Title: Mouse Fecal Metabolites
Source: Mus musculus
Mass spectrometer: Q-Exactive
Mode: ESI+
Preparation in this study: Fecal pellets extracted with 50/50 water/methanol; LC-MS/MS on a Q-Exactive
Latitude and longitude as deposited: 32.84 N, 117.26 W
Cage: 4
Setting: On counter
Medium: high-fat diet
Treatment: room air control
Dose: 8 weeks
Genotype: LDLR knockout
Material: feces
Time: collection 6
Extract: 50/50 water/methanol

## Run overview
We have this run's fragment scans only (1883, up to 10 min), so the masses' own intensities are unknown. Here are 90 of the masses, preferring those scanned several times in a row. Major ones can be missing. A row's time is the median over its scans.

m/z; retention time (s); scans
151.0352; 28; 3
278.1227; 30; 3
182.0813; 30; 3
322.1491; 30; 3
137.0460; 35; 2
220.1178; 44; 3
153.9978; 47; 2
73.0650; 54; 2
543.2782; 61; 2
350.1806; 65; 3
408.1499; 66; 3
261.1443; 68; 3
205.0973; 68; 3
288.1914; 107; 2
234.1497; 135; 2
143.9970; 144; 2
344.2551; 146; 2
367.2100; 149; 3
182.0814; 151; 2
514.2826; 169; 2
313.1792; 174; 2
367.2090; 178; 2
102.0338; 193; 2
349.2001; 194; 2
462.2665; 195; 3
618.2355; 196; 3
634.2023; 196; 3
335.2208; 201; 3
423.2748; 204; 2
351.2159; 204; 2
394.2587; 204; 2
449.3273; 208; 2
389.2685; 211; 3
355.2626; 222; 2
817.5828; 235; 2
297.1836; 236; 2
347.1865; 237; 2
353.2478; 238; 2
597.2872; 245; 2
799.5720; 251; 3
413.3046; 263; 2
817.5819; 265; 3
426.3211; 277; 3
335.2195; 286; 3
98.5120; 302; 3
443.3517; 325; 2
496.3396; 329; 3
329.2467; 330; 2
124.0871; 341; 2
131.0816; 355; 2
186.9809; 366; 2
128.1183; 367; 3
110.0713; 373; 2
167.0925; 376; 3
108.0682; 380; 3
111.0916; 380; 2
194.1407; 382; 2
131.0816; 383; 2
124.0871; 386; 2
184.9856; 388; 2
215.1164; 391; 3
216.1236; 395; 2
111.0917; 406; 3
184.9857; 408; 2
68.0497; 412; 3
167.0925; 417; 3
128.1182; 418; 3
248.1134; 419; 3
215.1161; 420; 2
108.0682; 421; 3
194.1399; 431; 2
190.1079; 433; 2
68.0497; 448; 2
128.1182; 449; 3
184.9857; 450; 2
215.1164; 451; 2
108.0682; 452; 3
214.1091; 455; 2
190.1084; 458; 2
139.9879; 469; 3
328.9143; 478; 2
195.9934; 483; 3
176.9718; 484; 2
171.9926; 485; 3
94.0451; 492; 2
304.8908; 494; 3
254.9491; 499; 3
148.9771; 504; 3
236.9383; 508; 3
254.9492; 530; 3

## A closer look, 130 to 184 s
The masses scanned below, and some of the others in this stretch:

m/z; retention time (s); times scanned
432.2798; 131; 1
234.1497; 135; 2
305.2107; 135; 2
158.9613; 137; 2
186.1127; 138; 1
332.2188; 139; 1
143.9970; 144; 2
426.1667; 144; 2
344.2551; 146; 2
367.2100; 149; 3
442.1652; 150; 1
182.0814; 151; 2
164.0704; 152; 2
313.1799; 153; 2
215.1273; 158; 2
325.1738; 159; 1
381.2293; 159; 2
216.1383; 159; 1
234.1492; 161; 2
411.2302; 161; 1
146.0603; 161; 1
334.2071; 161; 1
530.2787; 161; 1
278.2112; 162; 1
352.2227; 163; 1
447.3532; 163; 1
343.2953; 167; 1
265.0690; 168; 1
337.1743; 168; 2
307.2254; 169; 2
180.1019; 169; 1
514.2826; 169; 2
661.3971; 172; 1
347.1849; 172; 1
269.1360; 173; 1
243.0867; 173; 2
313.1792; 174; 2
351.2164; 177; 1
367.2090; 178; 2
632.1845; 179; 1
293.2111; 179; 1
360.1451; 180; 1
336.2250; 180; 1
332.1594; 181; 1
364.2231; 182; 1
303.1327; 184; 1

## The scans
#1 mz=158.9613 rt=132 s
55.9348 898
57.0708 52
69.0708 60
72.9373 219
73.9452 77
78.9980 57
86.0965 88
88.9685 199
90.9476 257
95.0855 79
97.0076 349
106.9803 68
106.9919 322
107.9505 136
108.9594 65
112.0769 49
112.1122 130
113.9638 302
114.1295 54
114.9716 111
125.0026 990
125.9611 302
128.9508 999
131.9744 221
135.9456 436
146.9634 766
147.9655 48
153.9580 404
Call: Likely salt cluster ion.

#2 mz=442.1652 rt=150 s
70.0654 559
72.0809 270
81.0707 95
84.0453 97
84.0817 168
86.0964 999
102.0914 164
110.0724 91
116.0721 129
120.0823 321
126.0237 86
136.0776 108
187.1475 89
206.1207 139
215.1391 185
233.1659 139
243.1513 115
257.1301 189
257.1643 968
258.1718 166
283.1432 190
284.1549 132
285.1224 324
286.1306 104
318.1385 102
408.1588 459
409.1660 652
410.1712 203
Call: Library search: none. Candidate ion formulas, none certain: C19H28N3O7S+ 0.16. Small ions: 86.0964 C5H12N+, 84.0817 C5H10N+, 84.0453 C4H6NO+, 81.0707 C6H9+, 72.0809 C4H10N+, 70.0654 C4H8N+. Often a marker: 86.0964 (leucine or isoleucine immonium), 84.0817 (lysine or pipecolate immonium), 70.0654 (proline immonium); isomers are possible.

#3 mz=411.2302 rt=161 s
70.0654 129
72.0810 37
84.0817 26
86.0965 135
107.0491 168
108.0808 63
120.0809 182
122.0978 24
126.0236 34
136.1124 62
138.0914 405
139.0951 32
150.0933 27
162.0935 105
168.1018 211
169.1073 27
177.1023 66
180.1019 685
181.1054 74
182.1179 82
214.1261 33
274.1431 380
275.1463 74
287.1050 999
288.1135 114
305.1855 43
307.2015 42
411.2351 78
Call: C24H31N2O4+; most likely C24H30N2O4 as [M+H]+. No structure assigned. A better scan would help confirm this.
Annotated peaks:
  70.0654 = C4H8N+
  86.0965 = C5H12N+
  107.0491 = C7H7O+
  108.0808 = C7H10N+
  120.0809 = C8H10N+
  136.1124 = C9H14N+
  138.0914 = C8H12NO+
  168.1018 = C9H14NO2+
  177.1023 = C10H13N2O+
  180.1019 = C10H14NO2+
  182.1179 = C10H16NO2+
  274.1431 = C16H20NO3+
  287.1050 = C15H15N2O4+
  305.1855 = C17H25N2O3+
  307.2015 = C17H27N2O3+

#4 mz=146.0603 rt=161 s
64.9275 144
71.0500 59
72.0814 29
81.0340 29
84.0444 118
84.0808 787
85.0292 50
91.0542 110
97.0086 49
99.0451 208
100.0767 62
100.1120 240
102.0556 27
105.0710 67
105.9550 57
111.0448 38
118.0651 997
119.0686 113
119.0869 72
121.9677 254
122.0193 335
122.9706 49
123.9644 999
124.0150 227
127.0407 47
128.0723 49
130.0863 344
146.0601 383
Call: The ion is C9H8NO+. Much of the strong signal is not assigned to this ion.

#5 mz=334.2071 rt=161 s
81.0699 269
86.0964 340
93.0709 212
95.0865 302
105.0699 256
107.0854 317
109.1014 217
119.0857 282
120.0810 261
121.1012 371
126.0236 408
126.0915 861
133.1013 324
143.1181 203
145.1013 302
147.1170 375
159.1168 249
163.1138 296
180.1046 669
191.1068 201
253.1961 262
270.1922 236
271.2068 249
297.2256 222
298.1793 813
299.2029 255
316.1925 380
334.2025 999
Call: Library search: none. No confident formula. Neutral losses: CH2O2 + H2O to 270.1922. Small ions: 159.1168 C12H15+, 147.1170 C11H15+, 145.1013 C11H13+, 133.1013 C10H13+, 121.1012 C9H13+, 120.0810 C8H10N+, 119.0857 C9H11+, 109.1014 C8H13+, 107.0854 C8H11+, 105.0699 C8H9+, 95.0865 C7H11+, 93.0709 C7H9+, 86.0964 C5H12N+, 81.0699 C6H9+. Often a marker: 120.0810 (phenylalanine immonium), 86.0964 (leucine or isoleucine immonium); isomers are possible.

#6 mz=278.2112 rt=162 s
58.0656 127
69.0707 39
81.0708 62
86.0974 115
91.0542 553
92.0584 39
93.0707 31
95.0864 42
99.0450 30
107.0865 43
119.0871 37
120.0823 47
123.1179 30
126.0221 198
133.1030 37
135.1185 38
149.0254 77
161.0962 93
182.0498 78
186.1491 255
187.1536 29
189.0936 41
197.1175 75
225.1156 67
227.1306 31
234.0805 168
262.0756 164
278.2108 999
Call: C17H28NO2+; most likely C17H28NO2 as [M]+. No structure assigned.
Chance of each structure for C17H28NO2 [M]+:
  C[N+](C)(CCCCCCCC(=O)O)Cc1ccccc1 (in silico), p=0.17
  not listed, p=0.83
Annotated peaks:
  58.0656 = C3H8N+
  69.0707 = C5H9+
  81.0708 = C6H9+
  86.0974 = C5H12N+
  91.0542 = C7H7+
  93.0707 = C7H9+
  95.0864 = C7H11+
  99.0450 = C5H7O2+
  107.0865 = C8H11+
  123.1179 = C9H15+
  161.0962 = C11H13O+
  186.1491 = C10H20NO2+
  278.2108 = precursor

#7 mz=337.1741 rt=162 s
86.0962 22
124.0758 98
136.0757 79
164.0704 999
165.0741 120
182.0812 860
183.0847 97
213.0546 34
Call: C17H25N2O5+; most likely C17H24N2O5 as [M+H]+. No structure assigned. A better scan would help confirm this.
Annotated peaks:
  124.0758 = C7H10NO+
  136.0757 = C8H10NO+
  164.0704 = C9H10NO2+
  182.0812 = C9H12NO3+

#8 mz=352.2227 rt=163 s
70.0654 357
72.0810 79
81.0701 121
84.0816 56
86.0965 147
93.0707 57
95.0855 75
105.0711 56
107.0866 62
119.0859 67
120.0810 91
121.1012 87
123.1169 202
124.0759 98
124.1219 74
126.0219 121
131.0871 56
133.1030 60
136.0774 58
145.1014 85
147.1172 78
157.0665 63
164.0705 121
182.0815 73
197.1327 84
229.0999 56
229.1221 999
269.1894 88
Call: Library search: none. Candidate ion formulas, none certain: C18H30N3O4+ 0.40. Small ions: 147.1172 C11H15+, 145.1014 C11H13+, 123.1169 C9H15+, 121.1012 C9H13+, 120.0810 C8H10N+, 119.0859 C9H11+, 107.0866 C8H11+, 105.0711 C8H9+, 95.0855 C7H11+, 93.0707 C7H9+, 86.0965 C5H12N+, 84.0816 C5H10N+, 81.0701 C6H9+, 72.0810 C4H10N+, 70.0654 C4H8N+. Often a marker: 70.0654 (proline immonium); isomers are possible.

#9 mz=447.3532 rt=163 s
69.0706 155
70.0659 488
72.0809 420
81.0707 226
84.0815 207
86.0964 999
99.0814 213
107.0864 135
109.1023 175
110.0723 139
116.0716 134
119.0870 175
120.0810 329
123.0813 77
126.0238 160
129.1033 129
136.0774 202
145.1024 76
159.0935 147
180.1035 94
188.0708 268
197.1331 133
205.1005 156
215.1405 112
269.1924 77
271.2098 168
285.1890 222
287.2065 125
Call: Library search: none. No confident formula. Small ions: 145.1024 C11H13+, 129.1033 C6H13N2O+, 123.0813 C8H11O+, 120.0810 C8H10N+, 116.0716 C5H10NO2+, 109.1023 C8H13+, 107.0864 C8H11+, 99.0814 C6H11O+, 86.0964 C5H12N+, 84.0815 C5H10N+, 81.0707 C6H9+, 72.0809 C4H10N+, 70.0659 C4H8N+, 69.0706 C5H9+. Often a marker: 120.0810 (phenylalanine immonium), 86.0964 (leucine or isoleucine immonium), 84.0815 (lysine or pipecolate immonium); isomers are possible.

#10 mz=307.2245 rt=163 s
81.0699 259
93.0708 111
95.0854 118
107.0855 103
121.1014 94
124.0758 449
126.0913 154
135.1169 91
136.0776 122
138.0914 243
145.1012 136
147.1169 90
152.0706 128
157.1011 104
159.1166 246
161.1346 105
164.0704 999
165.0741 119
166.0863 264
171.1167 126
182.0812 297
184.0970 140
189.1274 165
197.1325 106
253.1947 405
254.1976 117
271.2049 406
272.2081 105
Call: Tentative composition C19H31O3+. A better scan would help confirm this. Much of the strong signal is not assigned to this ion.

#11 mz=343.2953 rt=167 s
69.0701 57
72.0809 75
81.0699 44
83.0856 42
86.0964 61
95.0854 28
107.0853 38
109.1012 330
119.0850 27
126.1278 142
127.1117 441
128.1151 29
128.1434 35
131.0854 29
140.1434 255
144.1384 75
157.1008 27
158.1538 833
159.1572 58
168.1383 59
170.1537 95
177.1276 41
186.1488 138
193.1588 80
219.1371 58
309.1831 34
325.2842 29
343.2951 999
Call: Tentative composition C19H39N2O3+.
Annotated peaks:
  69.0701 = C5H9+
  72.0809 = C4H10N+
  81.0699 = C6H9+
  83.0856 = C6H11+
  86.0964 = C5H12N+
  107.0853 = C8H11+
  109.1012 = C8H13+
  126.1278 = C8H16N+
  127.1117 = C8H15O+
  128.1434 = C8H18N+
  140.1434 = C9H18N+
  144.1384 = C8H18NO+
  158.1538 = C9H20NO+
  168.1383 = C10H18NO+
  170.1537 = C10H20NO+
  177.1276 = C12H17O+
  186.1488 = C10H20NO2+
  343.2951 = precursor

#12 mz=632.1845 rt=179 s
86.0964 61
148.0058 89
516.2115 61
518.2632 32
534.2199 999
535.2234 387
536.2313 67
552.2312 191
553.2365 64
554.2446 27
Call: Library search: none. No confident formula. Neutral losses: SO3 to 552.2312. Small ions: 86.0964 C5H12N+.

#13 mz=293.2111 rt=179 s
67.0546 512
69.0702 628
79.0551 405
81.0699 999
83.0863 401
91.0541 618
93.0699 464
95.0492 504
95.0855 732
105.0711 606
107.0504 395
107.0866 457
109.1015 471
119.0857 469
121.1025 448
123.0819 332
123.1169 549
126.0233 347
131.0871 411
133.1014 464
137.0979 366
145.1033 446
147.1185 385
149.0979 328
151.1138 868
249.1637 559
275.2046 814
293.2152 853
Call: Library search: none. No confident formula. Small ions: 133.1014 C10H13+, 123.1169 C9H15+, 121.1025 C9H13+, 119.0857 C9H11+, 109.1015 C8H13+, 107.0866 C8H11+, 107.0504 C7H7O+, 105.0711 C8H9+, 95.0855 C7H11+, 93.0699 C7H9+, 91.0541 C7H7+, 83.0863 C6H11+, 81.0699 C6H9+, 79.0551 C6H7+, 69.0702 C5H9+, 67.0546 C5H7+. Often a marker: 91.0541 (benzyl or tropylium); isomers are possible.

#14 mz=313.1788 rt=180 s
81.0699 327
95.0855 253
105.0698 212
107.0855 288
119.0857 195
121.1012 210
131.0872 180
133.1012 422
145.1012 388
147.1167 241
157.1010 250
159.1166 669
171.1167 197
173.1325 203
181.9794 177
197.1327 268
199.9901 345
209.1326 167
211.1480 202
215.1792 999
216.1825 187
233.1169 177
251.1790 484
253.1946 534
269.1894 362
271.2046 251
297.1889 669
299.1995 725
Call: Tentative composition C20H25O3+.
Annotated peaks:
  81.0699 = C6H9+
  95.0855 = C7H11+
  105.0698 = C8H9+
  107.0855 = C8H11+
  119.0857 = C9H11+
  121.1012 = C9H13+
  133.1012 = C10H13+
  145.1012 = C11H13+
  147.1167 = C11H15+
  157.1010 = C12H13+
  159.1166 = C12H15+
  171.1167 = C13H15+
  173.1325 = C13H17+
  197.1327 = C15H17+
  209.1326 = C16H17+
  211.1480 = C16H19+
  215.1792 = C16H23+
  233.1169 = C14H17O3+
  251.1790 = C19H23+
  269.1894 = C19H25O+

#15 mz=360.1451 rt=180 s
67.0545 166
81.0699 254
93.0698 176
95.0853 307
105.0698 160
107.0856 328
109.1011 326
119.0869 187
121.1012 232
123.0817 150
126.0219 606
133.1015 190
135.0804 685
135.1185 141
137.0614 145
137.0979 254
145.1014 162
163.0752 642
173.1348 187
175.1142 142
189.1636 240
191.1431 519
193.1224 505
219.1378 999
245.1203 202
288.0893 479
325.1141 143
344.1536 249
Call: Tentative composition C16H26NO6S+. A better scan would help confirm this.
Chance of each structure for C16H25NO6S [M+H]+:
  COc1cc(CCCCCCC(=O)NCCS(=O)(=O)O)ccc1O (in silico), p=0.12
  not listed, p=0.88
Annotated peaks:
  67.0545 = C5H7+
  81.0699 = C6H9+
  93.0698 = C7H9+
  95.0853 = C7H11+
  105.0698 = C8H9+
  107.0856 = C8H11+
  109.1011 = C8H13+
  121.1012 = C9H13+
  123.0817 = C8H11O+
  126.0219 = C2H8NO3S+
  133.1015 = C10H13+
  135.0804 = C9H11O+
  145.1014 = C11H13+
  163.0752 = C10H11O2+
  173.1348 = C10H21S+
  175.1142 = C9H19OS+
  189.1636 = C14H21+
  191.1431 = C13H19O+
  193.1224 = C12H17O2+
  219.1378 = C14H19O2+
  245.1203 = C12H21O3S+
  288.0893 = C12H18NO5S+

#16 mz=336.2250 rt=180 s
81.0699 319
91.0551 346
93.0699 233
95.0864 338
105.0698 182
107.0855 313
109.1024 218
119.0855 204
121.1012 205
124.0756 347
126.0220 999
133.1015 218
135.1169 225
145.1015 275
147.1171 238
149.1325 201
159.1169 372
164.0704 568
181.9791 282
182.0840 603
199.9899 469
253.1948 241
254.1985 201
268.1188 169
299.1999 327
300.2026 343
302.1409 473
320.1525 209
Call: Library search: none. No confident formula. Neutral losses: 2 H2O to 300.2026. Small ions: 149.1325 C11H17+, 135.1169 C10H15+, 133.1015 C10H13+, 121.1012 C9H13+, 119.0855 C9H11+, 109.1024 C8H13+, 107.0855 C8H11+, 105.0698 C8H9+, 95.0864 C7H11+, 93.0699 C7H9+, 91.0551 C7H7+, 81.0699 C6H9+. Often a marker: 91.0551 (benzyl or tropylium); isomers are possible.

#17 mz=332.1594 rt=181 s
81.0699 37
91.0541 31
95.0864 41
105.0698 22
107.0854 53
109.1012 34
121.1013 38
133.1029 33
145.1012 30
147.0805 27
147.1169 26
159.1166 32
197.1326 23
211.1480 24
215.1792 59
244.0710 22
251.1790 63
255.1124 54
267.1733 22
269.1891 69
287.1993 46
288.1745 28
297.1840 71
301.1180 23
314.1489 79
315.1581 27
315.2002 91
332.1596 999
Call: C17H22N3O4+; most likely C17H21N3O4 as [M+H]+. No structure assigned. A better scan would help confirm this.
Chance of each structure for C17H18N2O4 [M+NH4]+:
  DMCM, CCc1c(C(=O)OC)ncc2[nH]c3cc(OC)c(OC)cc3c12, p=0.15
  not listed, p=0.85
Annotated peaks:
  81.0699 = C6H9+
  91.0541 = C7H7+
  95.0864 = C7H11+
  105.0698 = C8H9+
  107.0854 = C8H11+
  109.1012 = C8H13+
  121.1013 = C9H13+
  145.1012 = C11H13+
  147.0805 = C10H11O+
  147.1169 = C11H15+
  159.1166 = C12H15+
  197.1326 = C15H17+
  211.1480 = C16H19+
  244.0710 = C12H10N3O3+
  255.1124 = C15H15N2O2+
  301.1180 = C16H17N2O4+
  314.1489 = C17H20N3O3+
  332.1596 = precursor

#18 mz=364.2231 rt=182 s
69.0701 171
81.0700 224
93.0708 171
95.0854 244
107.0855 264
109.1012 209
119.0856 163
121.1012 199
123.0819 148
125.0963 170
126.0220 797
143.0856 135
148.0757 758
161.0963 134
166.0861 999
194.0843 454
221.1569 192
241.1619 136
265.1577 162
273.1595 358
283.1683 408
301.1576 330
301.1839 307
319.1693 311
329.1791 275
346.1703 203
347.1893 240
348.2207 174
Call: Tentative composition C19H30N3O4+. A better scan would help confirm this.
Annotated peaks:
  69.0701 = C5H9+
  81.0700 = C6H9+
  93.0708 = C7H9+
  95.0854 = C7H11+
  107.0855 = C8H11+
  109.1012 = C8H13+
  119.0856 = C9H11+
  121.1012 = C9H13+
  125.0963 = C8H13O+
  143.0856 = C11H11+
  148.0757 = C9H10NO+
  161.0963 = C11H13O+
  166.0861 = C9H12NO2+
  273.1595 = C16H21N2O2+

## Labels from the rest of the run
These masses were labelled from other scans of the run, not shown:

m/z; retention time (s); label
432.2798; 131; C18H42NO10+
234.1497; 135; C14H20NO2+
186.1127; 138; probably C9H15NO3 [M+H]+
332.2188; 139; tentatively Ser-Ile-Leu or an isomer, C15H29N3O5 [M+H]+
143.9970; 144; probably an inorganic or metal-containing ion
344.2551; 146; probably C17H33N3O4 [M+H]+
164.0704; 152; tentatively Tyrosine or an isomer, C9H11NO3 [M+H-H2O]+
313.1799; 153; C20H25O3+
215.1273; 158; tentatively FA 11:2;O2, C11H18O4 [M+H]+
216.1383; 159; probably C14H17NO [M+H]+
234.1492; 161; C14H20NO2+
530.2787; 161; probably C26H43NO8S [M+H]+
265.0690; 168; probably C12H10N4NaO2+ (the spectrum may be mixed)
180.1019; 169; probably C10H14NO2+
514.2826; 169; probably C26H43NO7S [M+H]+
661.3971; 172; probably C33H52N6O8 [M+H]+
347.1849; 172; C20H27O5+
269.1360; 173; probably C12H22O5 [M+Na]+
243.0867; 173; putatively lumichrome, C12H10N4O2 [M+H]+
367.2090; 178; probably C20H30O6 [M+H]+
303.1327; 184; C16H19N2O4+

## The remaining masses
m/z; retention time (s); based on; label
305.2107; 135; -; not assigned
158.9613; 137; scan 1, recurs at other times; probably a salt cluster ion (perhaps background, or a peak's tail)
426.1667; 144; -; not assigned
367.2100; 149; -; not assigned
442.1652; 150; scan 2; not assigned
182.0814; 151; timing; probably [M+H]+ of the molecule that gives 164.0704 (tentatively Tyrosine or an isomer)
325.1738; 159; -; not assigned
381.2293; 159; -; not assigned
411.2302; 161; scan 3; probably C24H30N2O4 [M+H]+
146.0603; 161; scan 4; probably C9H8NO+ (the spectrum may be mixed)
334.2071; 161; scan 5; not assigned
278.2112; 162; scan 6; probably C17H28NO2 [M]+
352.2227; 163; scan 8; not assigned
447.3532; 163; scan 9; not assigned
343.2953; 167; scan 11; tentatively C19H39N2O3+
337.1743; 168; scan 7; probably C17H24N2O5 [M+H]+
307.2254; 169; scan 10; tentatively C19H31O3+ (the spectrum may be mixed)
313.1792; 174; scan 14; tentatively C20H25O3+
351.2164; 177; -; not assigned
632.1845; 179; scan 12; not assigned
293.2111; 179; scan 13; not assigned
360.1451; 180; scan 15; tentatively C16H26NO6S+
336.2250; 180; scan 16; not assigned
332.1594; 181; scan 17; probably C17H21N3O4 [M+H]+
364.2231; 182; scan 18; tentatively C19H30N3O4+

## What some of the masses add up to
- At 152 s, 2 masses probably come from one molecule, tentatively Tyrosine or an isomer (C9H11NO3): 164.0704 [M+H-H2O]+ and 182.0814 [M+H]+.